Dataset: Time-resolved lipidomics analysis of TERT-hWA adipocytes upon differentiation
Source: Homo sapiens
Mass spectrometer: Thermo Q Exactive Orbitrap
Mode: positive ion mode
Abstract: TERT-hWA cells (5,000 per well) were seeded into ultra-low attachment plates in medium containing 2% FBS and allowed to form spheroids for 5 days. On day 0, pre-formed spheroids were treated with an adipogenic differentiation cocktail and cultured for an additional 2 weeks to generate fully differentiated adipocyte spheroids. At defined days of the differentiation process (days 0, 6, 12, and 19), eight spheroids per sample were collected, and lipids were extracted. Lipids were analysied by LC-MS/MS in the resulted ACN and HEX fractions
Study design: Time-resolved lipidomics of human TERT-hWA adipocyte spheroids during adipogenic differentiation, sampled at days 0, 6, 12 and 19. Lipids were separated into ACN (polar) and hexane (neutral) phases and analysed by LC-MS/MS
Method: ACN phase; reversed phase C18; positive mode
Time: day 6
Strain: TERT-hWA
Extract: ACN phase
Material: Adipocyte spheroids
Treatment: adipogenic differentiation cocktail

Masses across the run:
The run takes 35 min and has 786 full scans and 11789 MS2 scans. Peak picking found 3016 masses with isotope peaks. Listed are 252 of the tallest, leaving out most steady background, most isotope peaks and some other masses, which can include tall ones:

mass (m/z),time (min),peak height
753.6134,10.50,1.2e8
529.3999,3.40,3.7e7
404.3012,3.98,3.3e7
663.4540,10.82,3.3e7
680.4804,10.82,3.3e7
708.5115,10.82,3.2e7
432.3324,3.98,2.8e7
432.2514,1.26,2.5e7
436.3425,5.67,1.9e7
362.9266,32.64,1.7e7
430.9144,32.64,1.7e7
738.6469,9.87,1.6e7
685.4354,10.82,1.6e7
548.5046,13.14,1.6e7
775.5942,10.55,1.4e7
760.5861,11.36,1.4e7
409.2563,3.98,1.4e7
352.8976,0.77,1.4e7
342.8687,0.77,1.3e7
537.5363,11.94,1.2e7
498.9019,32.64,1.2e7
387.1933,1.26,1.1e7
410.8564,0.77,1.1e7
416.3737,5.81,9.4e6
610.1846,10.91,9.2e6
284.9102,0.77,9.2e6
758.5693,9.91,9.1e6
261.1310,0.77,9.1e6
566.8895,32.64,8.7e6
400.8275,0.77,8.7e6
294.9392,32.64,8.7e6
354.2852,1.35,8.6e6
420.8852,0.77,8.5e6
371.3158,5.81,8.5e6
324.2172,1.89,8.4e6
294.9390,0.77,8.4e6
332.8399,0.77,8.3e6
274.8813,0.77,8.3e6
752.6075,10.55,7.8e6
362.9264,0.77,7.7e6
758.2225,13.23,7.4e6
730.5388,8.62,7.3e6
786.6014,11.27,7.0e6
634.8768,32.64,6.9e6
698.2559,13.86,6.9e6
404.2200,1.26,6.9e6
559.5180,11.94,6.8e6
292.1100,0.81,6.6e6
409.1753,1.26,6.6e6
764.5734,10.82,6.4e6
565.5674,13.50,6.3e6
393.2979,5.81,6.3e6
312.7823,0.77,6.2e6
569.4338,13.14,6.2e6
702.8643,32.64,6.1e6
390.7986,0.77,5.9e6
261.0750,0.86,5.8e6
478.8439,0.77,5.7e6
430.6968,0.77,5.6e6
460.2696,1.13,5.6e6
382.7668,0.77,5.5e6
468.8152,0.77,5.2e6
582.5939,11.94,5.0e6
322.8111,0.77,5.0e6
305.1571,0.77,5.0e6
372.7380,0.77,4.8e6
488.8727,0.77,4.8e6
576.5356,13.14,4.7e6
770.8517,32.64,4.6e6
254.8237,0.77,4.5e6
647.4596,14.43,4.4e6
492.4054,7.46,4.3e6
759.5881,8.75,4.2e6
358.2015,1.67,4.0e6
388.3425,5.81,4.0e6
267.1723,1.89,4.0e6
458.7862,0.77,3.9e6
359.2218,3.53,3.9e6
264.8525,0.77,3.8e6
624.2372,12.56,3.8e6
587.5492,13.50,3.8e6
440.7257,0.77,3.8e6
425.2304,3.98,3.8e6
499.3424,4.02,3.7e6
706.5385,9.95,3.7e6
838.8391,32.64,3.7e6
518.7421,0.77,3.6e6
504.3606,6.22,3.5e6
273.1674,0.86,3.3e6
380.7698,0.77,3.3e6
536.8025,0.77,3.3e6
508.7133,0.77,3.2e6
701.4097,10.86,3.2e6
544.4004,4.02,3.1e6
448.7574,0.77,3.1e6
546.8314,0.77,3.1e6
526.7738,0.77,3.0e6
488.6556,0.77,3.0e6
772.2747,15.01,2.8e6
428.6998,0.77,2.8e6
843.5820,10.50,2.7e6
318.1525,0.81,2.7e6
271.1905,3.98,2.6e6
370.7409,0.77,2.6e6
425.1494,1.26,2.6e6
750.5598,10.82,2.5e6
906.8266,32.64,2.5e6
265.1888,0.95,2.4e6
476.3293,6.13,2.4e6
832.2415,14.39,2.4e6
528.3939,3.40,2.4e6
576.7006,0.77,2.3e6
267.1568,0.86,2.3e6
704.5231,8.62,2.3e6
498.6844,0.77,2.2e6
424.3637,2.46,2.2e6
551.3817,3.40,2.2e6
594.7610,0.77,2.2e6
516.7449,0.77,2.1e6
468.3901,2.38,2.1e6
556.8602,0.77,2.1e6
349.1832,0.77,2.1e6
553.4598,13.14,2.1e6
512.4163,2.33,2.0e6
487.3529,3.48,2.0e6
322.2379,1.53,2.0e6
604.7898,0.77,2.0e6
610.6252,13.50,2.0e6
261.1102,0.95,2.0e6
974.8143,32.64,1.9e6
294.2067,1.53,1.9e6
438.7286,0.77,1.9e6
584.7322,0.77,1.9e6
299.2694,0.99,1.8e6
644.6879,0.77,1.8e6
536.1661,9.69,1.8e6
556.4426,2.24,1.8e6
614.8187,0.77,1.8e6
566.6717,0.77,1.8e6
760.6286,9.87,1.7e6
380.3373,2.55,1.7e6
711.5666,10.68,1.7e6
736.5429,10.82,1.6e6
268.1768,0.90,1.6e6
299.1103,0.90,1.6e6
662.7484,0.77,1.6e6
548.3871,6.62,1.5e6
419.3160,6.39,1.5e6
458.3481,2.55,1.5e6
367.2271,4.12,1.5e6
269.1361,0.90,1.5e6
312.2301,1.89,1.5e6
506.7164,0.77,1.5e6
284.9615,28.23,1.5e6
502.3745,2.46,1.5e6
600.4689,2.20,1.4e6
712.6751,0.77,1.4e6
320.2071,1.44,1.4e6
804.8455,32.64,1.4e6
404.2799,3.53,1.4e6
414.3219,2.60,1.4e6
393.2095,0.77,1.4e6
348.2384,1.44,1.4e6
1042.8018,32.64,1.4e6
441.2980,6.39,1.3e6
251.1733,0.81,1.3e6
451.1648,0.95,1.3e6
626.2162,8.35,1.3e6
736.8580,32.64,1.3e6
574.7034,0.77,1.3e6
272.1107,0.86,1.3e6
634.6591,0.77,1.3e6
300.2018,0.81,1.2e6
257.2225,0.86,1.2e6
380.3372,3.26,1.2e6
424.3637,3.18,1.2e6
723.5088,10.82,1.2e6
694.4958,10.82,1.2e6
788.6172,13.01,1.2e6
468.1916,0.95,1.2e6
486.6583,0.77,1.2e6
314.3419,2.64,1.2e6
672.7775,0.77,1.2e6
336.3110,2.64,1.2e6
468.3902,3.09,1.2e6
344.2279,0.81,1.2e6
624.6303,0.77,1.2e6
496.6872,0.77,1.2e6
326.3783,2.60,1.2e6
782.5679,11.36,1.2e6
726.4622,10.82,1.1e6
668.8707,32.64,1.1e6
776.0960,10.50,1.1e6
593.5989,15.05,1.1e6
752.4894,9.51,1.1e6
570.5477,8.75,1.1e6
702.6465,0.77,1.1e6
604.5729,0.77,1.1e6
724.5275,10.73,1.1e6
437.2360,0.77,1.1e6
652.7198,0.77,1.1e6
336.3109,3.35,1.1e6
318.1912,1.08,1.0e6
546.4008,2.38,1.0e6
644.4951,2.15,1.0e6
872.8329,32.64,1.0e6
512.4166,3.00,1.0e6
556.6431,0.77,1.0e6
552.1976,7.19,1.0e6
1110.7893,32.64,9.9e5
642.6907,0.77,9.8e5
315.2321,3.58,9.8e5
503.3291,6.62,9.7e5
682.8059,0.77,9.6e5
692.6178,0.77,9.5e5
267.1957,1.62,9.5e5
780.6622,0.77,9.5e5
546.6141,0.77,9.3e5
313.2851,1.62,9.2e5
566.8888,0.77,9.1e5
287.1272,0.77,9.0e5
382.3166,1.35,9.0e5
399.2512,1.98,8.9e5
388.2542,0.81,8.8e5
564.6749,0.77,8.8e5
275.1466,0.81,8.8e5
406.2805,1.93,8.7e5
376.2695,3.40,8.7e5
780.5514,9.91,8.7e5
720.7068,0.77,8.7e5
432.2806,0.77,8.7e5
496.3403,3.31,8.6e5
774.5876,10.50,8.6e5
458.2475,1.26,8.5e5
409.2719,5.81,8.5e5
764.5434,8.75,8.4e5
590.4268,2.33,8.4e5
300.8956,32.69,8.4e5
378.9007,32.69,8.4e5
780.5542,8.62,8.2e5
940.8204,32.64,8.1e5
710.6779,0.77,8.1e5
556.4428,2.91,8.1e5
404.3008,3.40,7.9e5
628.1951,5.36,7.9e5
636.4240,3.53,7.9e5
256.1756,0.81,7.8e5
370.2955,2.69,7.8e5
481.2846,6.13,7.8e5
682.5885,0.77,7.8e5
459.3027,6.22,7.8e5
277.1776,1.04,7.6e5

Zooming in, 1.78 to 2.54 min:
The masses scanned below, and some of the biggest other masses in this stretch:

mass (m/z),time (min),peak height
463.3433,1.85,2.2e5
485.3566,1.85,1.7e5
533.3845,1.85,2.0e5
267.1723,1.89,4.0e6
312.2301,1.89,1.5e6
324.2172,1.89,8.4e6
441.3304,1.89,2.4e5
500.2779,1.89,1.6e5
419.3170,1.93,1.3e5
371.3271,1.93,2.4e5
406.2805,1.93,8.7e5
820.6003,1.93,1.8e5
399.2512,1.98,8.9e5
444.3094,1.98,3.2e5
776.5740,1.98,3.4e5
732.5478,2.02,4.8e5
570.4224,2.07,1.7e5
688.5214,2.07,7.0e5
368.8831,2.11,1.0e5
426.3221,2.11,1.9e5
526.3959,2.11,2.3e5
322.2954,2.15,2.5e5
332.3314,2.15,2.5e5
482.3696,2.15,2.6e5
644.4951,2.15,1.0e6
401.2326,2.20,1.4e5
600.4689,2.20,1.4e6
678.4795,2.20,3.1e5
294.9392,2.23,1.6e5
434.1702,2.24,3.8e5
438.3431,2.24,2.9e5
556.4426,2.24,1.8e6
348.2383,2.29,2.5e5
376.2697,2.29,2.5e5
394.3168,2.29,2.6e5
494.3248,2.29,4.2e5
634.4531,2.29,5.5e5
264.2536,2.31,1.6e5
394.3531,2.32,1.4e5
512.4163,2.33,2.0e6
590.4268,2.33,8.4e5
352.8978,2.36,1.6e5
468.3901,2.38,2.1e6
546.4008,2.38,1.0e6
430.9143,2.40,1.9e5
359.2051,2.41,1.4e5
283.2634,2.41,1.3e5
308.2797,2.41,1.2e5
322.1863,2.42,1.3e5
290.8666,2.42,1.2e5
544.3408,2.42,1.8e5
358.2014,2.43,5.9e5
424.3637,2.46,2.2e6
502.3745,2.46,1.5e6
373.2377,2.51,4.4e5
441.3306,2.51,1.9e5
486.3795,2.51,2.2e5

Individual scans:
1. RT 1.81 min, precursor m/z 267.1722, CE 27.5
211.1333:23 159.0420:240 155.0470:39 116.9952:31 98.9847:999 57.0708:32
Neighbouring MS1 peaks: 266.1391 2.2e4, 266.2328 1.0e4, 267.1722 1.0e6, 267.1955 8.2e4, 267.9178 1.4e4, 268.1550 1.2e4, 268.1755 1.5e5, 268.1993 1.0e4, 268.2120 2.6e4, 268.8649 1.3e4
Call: Neutral formula C12H27O4P ([M+H]+); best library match Tributyl phosphate, SMILES CCCCOP(=O)(OCCCC)OCCCC.
Assigned peaks: m/z 57.0708 C4H9+; m/z 98.9847 H4O4P+ loss of C12H24; m/z 155.0470 C4H12O4P+ loss of C8H16

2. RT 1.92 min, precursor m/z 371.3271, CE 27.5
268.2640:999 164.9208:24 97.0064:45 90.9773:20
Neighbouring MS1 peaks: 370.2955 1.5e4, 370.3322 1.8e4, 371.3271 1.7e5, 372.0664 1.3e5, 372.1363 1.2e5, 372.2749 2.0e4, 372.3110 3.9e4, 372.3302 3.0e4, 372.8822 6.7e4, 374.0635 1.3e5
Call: Ion formula C21H43N2O3+; adduct and structure open. Confidence 0.97.
Assigned peaks: m/z 268.2640 C17H34NO+ loss of C4H9NO2

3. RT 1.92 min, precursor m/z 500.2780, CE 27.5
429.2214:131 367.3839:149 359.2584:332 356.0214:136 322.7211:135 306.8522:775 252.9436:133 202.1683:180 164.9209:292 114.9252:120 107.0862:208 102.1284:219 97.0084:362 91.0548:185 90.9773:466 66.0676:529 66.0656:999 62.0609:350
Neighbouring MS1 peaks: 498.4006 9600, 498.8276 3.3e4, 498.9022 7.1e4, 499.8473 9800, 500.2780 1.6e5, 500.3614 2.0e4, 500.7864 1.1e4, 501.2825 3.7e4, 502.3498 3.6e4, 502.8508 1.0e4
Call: lysophosphatidylethanolamine; LPE 20:5; C25H42NO7P; [M+H]+.
Assigned peaks: m/z 62.0609 C2H8NO+; m/z 91.0548 C7H7+; m/z 102.1284 C6H16N+; m/z 107.0862 C8H11+; m/z 359.2584 C23H35O3+ loss of C2H8NO4P

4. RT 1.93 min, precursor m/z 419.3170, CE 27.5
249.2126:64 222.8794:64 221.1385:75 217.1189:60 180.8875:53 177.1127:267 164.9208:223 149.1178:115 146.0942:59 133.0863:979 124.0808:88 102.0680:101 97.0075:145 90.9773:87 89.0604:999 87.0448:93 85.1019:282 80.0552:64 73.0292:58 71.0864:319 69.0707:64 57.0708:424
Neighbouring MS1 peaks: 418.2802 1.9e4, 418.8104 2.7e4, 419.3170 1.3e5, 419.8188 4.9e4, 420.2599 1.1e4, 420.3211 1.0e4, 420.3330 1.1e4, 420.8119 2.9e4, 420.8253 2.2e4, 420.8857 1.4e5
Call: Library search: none. No formula scored well. By mass alone: 149.1178 C7H17O3+, 133.0863 C6H13O3+, 89.0604 C4H9O2+. Often a marker: 133.0863 (polyethylene glycol unit), 89.0604 (polyethylene glycol unit); isomers are possible.

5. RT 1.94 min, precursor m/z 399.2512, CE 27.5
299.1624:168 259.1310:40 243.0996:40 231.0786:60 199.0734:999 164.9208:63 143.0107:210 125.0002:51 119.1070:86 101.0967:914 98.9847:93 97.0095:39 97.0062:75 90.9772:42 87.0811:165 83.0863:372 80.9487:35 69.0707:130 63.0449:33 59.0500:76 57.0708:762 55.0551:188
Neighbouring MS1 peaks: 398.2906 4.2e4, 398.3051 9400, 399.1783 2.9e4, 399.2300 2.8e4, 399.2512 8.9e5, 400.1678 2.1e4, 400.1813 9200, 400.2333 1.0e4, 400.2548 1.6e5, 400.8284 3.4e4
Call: Neutral formula C18H39O7P ([M+H]+); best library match Tri(butoxyethyl)phosphate, SMILES CCCCOCCOP(=O)(OCCOCCCC)OCCOCCCC. (Organic phosphoric acids and derivatives).
Assigned peaks: m/z 55.0551 C4H7+; m/z 57.0708 C4H9+; m/z 59.0500 C3H7O+; m/z 83.0863 C6H11+; m/z 98.9847 H4O4P+; m/z 101.0967 C6H13O+; m/z 125.0002 C2H6O4P+; m/z 143.0107 C2H8O5P+; m/z 199.0734 C6H16O5P+; m/z 243.0996 C8H20O6P+ loss of C10H20O; m/z 299.1624 C12H28O6P+ loss of C6H12O

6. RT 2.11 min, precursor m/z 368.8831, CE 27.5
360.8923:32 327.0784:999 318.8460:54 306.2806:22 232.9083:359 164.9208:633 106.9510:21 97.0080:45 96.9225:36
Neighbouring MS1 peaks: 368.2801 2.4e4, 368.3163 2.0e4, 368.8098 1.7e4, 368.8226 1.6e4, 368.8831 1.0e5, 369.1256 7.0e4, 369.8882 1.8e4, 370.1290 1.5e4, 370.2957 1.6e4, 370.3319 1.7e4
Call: Likely inorganic or metal-containing ion. Confidence 0.80. The spectrum may be mixed.

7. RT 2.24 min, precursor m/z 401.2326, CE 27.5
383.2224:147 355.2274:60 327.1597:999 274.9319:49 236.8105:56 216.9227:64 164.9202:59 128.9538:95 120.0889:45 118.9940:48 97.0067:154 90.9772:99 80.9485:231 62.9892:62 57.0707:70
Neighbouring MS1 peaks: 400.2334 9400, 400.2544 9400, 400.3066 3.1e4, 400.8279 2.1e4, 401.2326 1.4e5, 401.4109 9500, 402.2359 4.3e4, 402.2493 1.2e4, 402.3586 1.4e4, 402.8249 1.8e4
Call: Likely formula C24H32O5 ([M+H]+, ion C24H33O5+). Confidence 0.93.
Assigned peaks: m/z 57.0707 C4H9+; m/z 327.1597 C20H23O4+ loss of C4H10O; m/z 355.2274 C23H31O3+ loss of CH2O2; m/z 383.2224 C24H31O4+ loss of H2O

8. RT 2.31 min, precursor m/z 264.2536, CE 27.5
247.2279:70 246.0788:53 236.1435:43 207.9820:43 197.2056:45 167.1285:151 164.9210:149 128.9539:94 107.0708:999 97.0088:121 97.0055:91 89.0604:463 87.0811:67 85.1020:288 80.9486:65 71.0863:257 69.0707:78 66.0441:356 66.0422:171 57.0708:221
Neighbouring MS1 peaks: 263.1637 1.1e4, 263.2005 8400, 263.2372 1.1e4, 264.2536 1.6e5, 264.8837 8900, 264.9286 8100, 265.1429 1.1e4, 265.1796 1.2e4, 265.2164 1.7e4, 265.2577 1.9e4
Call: Likely formula C14H30O3 ([M+NH4]+, ion C14H34NO3+). Confidence 0.95. Likely class: Organooxygen compounds.
Structure candidates for C14H30O3 [M+NH4]+, most likely first: 49% 2-(2-decoxyethoxy)ethanol, CCCCCCCCCCOCCOCCO; 9% 2-[2-(8-methylnonoxy)ethoxy]ethanol, CC(C)CCCCCCCOCCOCCO; 5% 2-[2-(7-methylnonoxy)ethoxy]ethanol, CCC(C)CCCCCCOCCOCCO; 4% 2-[2-(3-methylnonoxy)ethoxy]ethanol, CCCCCCC(C)CCOCCOCCO; 33% other
Assigned peaks: m/z 57.0708 C4H9+; m/z 69.0707 C5H9+; m/z 71.0863 C5H11+; m/z 85.1020 C6H13+; m/z 87.0811 C5H11O+; m/z 107.0708 C4H11O3+ loss of C10H23N; m/z 247.2279 C14H31O3+ loss of NH3

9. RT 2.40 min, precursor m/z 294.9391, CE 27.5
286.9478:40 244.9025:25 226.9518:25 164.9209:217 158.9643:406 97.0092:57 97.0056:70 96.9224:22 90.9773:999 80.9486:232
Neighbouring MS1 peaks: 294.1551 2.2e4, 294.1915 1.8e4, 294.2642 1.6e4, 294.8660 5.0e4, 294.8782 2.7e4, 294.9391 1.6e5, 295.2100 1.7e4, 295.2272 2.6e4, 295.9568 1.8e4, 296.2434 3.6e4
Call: Likely salt cluster ion. Confidence 0.80. The spectrum may be mixed.

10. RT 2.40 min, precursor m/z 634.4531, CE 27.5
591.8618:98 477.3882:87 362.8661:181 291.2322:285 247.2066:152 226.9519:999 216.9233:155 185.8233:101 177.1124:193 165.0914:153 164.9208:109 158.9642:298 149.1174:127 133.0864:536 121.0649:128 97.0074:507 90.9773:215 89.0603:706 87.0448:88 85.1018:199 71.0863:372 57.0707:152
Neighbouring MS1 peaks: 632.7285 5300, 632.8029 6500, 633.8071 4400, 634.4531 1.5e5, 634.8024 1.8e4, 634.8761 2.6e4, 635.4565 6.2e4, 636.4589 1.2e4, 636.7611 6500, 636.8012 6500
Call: [M+NH4]+ of C33H60O10, probably Nonoxynol-9, CCCCCCCCCc1ccc(OCCOCCOCCOCCOCCOCCOCCOCCOCCO)cc1. Confidence 0.80.
Structure candidates for C33H60O10 [M+NH4]+, most likely first: 80% Nonoxynol-9, CCCCCCCCCc1ccc(OCCOCCOCCOCCOCCOCCOCCOCCOCCO)cc1; 4% CCC(C)CC(C)(CC)c1ccc(OCCOCCOCCOCCOCCOCCOCCOCCOCCO)cc1; 4% CCC(C)CCC(CC)c1ccc(OCCOCCOCCOCCOCCOCCOCCOCCOCCO)cc1; 12% other
Assigned peaks: m/z 57.0707 C4H9+ (piece *CCCC); m/z 71.0863 C5H11+ (piece *CCCCC); m/z 85.1018 C6H13+ (piece *CCCCCC); m/z 87.0448 C4H7O2+; m/z 89.0603 C4H9O2+ (piece *CCOCCO); m/z 121.0649 C8H9O+; m/z 133.0864 C6H13O3+ (piece *CCOCCOCCO); m/z 149.1174 C7H17O3+; m/z 165.0914 C10H13O2+; m/z 177.1124 C8H17O4+ (piece *CCOCCOCCOCCO); m/z 247.2066 C17H27O+ (piece *CCOc1ccc(CCCCCCCCC)cc1); m/z 291.2322 C19H31O2+ (piece *CCOCCOc1ccc(CCCCCCCCC)cc1)

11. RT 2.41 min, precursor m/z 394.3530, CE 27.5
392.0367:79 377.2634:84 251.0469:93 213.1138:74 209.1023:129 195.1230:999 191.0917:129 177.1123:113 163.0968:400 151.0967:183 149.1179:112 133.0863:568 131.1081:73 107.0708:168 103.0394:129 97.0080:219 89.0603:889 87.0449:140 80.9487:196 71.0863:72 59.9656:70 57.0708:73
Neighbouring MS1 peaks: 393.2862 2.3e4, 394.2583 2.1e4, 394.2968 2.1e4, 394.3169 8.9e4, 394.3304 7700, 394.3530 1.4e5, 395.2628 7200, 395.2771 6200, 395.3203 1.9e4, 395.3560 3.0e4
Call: Tentative composition C21H48NO5+. Confidence 0.66. The spectrum may be mixed.
Structure candidates for C21H44O5 [M+NH4]+, most likely first: 18% 2-[2-[2-(2-tridecoxyethoxy)ethoxy]ethoxy]ethanol, CCCCCCCCCCCCCOCCOCCOCCOCCO; 82% other
Assigned peaks: m/z 57.0708 C4H9+; m/z 71.0863 C5H11+; m/z 87.0449 C4H7O2+; m/z 103.0394 C4H7O3+; m/z 107.0708 C4H11O3+; m/z 149.1179 C7H17O3+; m/z 151.0967 C6H15O4+; m/z 163.0968 C7H15O4+; m/z 195.1230 C8H19O5+ loss of C13H29N

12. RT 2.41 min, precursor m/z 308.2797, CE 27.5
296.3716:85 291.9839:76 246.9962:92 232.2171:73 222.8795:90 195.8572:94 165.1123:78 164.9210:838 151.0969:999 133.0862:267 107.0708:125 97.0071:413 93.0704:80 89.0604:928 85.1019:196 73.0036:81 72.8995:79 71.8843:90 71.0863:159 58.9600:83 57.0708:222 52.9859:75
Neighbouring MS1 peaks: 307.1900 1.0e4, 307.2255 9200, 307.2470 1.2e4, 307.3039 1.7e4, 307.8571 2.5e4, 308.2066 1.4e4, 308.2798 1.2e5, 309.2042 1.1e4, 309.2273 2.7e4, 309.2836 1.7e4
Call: Tentatively 2-[2-(2-decoxyethoxy)ethoxy]ethanol, CCCCCCCCCCOCCOCCOCCO or a related isomer (C16H34O4, [M+NH4]+). Confidence 0.50. Likely class: Organooxygen compounds.
Structure candidates for C16H34O4 [M+NH4]+, most likely first: 39% 2-[2-(2-decoxyethoxy)ethoxy]ethanol, CCCCCCCCCCOCCOCCOCCO; 18% 2-[2-(2-decan-2-yloxyethoxy)ethoxy]ethanol, CCCCCCCCC(C)OCCOCCOCCO; 43% other
Assigned peaks: m/z 57.0708 C4H9+; m/z 71.0863 C5H11+; m/z 85.1019 C6H13+; m/z 93.0704 C7H9+; m/z 107.0708 C4H11O3+; m/z 151.0969 C6H15O4+ loss of C10H23N; m/z 165.1123 C7H17O4+ loss of C9H21N

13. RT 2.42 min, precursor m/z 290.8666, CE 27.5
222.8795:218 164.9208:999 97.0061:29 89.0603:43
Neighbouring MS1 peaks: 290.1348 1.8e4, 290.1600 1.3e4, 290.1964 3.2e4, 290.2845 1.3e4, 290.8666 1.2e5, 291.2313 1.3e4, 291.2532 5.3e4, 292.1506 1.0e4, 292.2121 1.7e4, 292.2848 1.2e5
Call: Likely inorganic or metal-containing ion. Confidence 0.80.

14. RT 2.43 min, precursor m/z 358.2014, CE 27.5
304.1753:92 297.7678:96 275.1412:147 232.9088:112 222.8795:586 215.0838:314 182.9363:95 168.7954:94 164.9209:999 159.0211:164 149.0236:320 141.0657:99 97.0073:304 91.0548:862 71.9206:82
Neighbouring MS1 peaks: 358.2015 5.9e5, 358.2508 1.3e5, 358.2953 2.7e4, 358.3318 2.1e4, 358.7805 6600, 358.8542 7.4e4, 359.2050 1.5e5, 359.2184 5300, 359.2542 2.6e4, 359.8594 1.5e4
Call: Ion formula C21H28NO4+; adduct and structure open. This scan alone may not settle the call. Much of the strong signal is not assigned to this ion.

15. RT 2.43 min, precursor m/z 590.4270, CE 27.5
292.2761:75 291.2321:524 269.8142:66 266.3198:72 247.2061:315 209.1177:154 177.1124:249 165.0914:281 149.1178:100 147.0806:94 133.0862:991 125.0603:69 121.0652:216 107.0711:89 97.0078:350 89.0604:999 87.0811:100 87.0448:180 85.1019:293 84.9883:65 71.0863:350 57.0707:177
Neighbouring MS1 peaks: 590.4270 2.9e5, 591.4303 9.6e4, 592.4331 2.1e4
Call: Tentatively CCCCCCCCCc1ccc(OCCOCCOCCOCCOCCOCCOCCOCCO)cc1 or a related isomer (C31H56O9, [M+NH4]+). Confidence 0.53. Likely class: Phenol ethers.
Structure candidates for C31H56O9 [M+NH4]+, most likely first: 42% CCCCCCCCCc1ccc(OCCOCCOCCOCCOCCOCCOCCOCCO)cc1; 7% CCCCCCC(C)(C)c1ccc(OCCOCCOCCOCCOCCOCCOCCOCCO)cc1; 3% CCC(C)CCC(CC)c1ccc(OCCOCCOCCOCCOCCOCCOCCOCCO)cc1; 48% other
Assigned peaks: m/z 57.0707 C4H9+; m/z 71.0863 C5H11+; m/z 85.1019 C6H13+; m/z 87.0448 C4H7O2+; m/z 87.0811 C5H11O+; m/z 107.0711 C4H11O3+; m/z 121.0652 C8H9O+; m/z 125.0603 C7H9O2+; m/z 147.0806 C10H11O+; m/z 149.1178 C7H17O3+; m/z 165.0914 C10H13O2+; m/z 209.1177 C12H17O3+; m/z 247.2061 C17H27O+; m/z 291.2321 C19H31O2+

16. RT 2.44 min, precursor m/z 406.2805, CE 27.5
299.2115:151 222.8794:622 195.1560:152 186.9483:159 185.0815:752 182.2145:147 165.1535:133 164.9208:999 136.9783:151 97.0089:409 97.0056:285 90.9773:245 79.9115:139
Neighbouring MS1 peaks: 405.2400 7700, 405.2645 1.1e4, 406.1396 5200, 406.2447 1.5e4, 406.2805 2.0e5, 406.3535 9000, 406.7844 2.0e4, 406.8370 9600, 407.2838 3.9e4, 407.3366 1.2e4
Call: Tentative composition C20H40NO7+. This scan alone may not settle the call. Much of the strong signal is not assigned to this ion.

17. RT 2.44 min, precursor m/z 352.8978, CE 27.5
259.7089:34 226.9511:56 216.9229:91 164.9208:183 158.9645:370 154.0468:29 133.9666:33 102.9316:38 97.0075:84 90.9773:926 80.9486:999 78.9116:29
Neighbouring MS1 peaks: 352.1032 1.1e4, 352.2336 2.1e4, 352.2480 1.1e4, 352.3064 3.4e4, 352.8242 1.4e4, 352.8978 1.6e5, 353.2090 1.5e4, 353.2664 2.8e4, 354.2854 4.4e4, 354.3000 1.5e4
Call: Likely inorganic or metal-containing ion. Confidence 0.80.

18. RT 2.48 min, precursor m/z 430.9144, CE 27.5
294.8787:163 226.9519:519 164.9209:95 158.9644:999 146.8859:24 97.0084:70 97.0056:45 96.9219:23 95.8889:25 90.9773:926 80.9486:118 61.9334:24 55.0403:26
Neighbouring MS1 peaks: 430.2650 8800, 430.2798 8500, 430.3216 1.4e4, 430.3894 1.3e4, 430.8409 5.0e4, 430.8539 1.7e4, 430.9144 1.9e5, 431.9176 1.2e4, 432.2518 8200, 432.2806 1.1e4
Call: Likely salt cluster ion. Confidence 0.84.

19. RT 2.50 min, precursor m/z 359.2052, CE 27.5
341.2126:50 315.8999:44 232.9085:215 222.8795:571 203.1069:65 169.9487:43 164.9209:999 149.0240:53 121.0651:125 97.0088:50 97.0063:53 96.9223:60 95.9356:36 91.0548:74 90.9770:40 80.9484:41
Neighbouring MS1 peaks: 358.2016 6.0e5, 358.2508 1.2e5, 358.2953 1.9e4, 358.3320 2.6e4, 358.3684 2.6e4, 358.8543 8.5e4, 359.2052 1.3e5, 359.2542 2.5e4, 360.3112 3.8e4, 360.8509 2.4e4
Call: Ion formula C21H28NO4+; adduct and structure open. The selected precursor is its M+1 isotope peak. The spectrum may be mixed.

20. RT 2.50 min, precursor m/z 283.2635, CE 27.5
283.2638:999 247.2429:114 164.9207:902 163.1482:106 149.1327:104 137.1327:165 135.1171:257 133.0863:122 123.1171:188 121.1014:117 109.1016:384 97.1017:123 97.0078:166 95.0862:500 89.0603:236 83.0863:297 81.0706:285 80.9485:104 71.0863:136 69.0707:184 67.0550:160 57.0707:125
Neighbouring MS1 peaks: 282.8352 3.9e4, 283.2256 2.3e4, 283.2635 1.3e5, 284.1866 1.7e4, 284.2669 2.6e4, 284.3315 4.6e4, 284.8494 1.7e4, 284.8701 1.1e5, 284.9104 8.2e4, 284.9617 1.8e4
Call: Likely formula C18H34O2 ([M+H]+, ion C18H35O2+). Confidence 0.91. The spectrum may be mixed.
Assigned peaks: m/z 57.0707 C4H9+; m/z 67.0550 C5H7+; m/z 69.0707 C5H9+; m/z 71.0863 C5H11+; m/z 81.0706 C6H9+; m/z 83.0863 C6H11+; m/z 95.0862 C7H11+ loss of C11H24O2; m/z 97.1017 C7H13+ loss of C11H22O2; m/z 109.1016 C8H13+ loss of C10H22O2; m/z 121.1014 C9H13+; m/z 123.1171 C9H15+ loss of C9H20O2; m/z 135.1171 C10H15+; m/z 137.1327 C10H17+ loss of C8H18O2; m/z 149.1327 C11H17+; m/z 247.2429 C18H31+ loss of 2 H2O; m/z 283.2638 precursor

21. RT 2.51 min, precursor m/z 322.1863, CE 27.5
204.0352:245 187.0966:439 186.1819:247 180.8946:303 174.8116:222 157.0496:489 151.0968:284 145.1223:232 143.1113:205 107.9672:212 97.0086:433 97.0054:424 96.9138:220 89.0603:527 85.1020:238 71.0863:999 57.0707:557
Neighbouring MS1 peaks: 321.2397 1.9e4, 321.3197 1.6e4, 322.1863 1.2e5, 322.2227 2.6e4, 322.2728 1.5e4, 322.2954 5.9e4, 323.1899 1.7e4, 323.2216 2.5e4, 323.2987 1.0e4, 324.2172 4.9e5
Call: Tentative composition C14H28NO7+. This spectrum alone may not be enough to confirm it. Confidence 0.82.
Assigned peaks: m/z 57.0707 C4H9+; m/z 71.0863 C5H11+; m/z 85.1020 C6H13+; m/z 89.0603 C4H9O2+; m/z 145.1223 C8H17O2+ loss of C6H11NO5; m/z 151.0968 C6H15O4+ loss of C8H13NO3; m/z 157.0496 C7H9O4+; m/z 187.0966 C9H15O4+ loss of C5H13NO3

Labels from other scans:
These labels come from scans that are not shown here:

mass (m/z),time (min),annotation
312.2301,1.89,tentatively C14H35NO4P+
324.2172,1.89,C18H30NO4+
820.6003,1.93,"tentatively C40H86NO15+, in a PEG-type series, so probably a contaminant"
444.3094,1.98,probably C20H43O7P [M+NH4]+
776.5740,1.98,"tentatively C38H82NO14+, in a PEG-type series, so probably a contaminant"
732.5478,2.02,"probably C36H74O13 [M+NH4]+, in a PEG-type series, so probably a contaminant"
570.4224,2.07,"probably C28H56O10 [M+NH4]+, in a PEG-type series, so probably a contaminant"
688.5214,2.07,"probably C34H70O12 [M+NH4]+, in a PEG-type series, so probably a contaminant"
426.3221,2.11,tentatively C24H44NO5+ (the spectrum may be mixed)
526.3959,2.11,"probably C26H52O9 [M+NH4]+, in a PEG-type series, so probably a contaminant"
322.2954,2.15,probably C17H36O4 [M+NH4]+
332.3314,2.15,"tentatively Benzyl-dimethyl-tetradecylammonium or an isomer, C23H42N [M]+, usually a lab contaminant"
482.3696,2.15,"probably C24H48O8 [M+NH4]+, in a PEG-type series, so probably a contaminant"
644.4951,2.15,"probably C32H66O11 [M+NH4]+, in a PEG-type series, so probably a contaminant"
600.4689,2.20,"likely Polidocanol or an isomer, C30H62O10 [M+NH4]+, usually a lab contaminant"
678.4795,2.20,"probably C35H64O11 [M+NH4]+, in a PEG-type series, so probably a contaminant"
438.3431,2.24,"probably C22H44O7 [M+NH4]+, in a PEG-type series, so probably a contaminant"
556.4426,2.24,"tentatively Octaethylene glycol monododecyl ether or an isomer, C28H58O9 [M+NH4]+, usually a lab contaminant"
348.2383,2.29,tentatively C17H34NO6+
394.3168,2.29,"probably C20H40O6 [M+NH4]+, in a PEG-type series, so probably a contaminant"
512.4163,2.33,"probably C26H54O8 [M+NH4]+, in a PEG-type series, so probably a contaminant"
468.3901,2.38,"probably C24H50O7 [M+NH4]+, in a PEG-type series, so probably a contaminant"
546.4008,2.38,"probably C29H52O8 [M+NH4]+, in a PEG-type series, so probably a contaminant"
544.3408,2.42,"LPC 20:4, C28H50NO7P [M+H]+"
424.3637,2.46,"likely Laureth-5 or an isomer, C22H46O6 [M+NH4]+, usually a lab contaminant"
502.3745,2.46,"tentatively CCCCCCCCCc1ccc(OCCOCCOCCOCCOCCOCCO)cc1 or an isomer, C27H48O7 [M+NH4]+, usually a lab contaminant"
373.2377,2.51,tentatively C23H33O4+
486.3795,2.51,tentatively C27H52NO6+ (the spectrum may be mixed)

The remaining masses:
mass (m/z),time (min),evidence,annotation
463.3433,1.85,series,"probably a PEG-type polymer or detergent, in a series with steps of C2H4O"
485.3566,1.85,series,"probably a PEG-type polymer or detergent, in a series with steps of C2H4O"
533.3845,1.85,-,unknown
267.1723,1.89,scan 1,"putatively Tributyl phosphate, C12H27O4P [M+H]+, usually a lab contaminant"
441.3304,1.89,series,"probably a PEG-type polymer or detergent, in a series with steps of C2H4O"
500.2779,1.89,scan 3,"LPE 20:5, C25H42NO7P [M+H]+"
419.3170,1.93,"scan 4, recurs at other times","unknown (perhaps background, or a peak's tail)"
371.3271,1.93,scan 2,C21H43N2O3+
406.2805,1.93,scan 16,tentatively C20H40NO7+ (the spectrum may be mixed)
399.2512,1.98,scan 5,"putatively Tri(butoxyethyl)phosphate, C18H39O7P [M+H]+, usually a lab contaminant"
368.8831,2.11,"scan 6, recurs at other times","probably an inorganic or metal-containing ion (perhaps background, or a peak's tail)"
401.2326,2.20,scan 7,probably C24H32O5 [M+H]+
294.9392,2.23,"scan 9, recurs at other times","probably a salt cluster ion (perhaps background, or a peak's tail)"
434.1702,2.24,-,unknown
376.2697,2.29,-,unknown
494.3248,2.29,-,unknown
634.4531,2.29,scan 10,"likely Nonoxynol-9, C33H60O10 [M+NH4]+, usually a lab contaminant"
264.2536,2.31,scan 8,probably C14H30O3 [M+NH4]+
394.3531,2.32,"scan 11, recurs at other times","tentatively C21H48NO5+ (the spectrum may be mixed) (perhaps background, or a peak's tail)"
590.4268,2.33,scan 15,"tentatively CCCCCCCCCc1ccc(OCCOCCOCCOCCOCCOCCOCCOCCO)cc1 or an isomer, C31H56O9 [M+NH4]+, usually a lab contaminant"
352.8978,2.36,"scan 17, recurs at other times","probably an inorganic or metal-containing ion (perhaps background, or a peak's tail)"
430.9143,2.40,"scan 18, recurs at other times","probably a salt cluster ion (perhaps background, or a peak's tail)"
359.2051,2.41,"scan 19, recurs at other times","perhaps an isotope peak of C21H28NO4+ (perhaps background, or a peak's tail)"
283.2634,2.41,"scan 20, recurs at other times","probably C18H34O2 [M+H]+ (the spectrum may be mixed) (perhaps background, or a peak's tail)"
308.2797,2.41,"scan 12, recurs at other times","tentatively 2-[2-(2-decoxyethoxy)ethoxy]ethanol or an isomer, C16H34O4 [M+NH4]+, usually a lab contaminant (perhaps background, or a peak's tail)"
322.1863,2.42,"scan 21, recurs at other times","tentatively C14H28NO7+ (perhaps background, or a peak's tail)"
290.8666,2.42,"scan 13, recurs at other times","probably an inorganic or metal-containing ion (perhaps background, or a peak's tail)"
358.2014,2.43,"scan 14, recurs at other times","probably C21H28NO4+ (the spectrum may be mixed) (perhaps background, or a peak's tail)"
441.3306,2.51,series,"probably a PEG-type polymer or detergent, in a series with steps of C2H4O"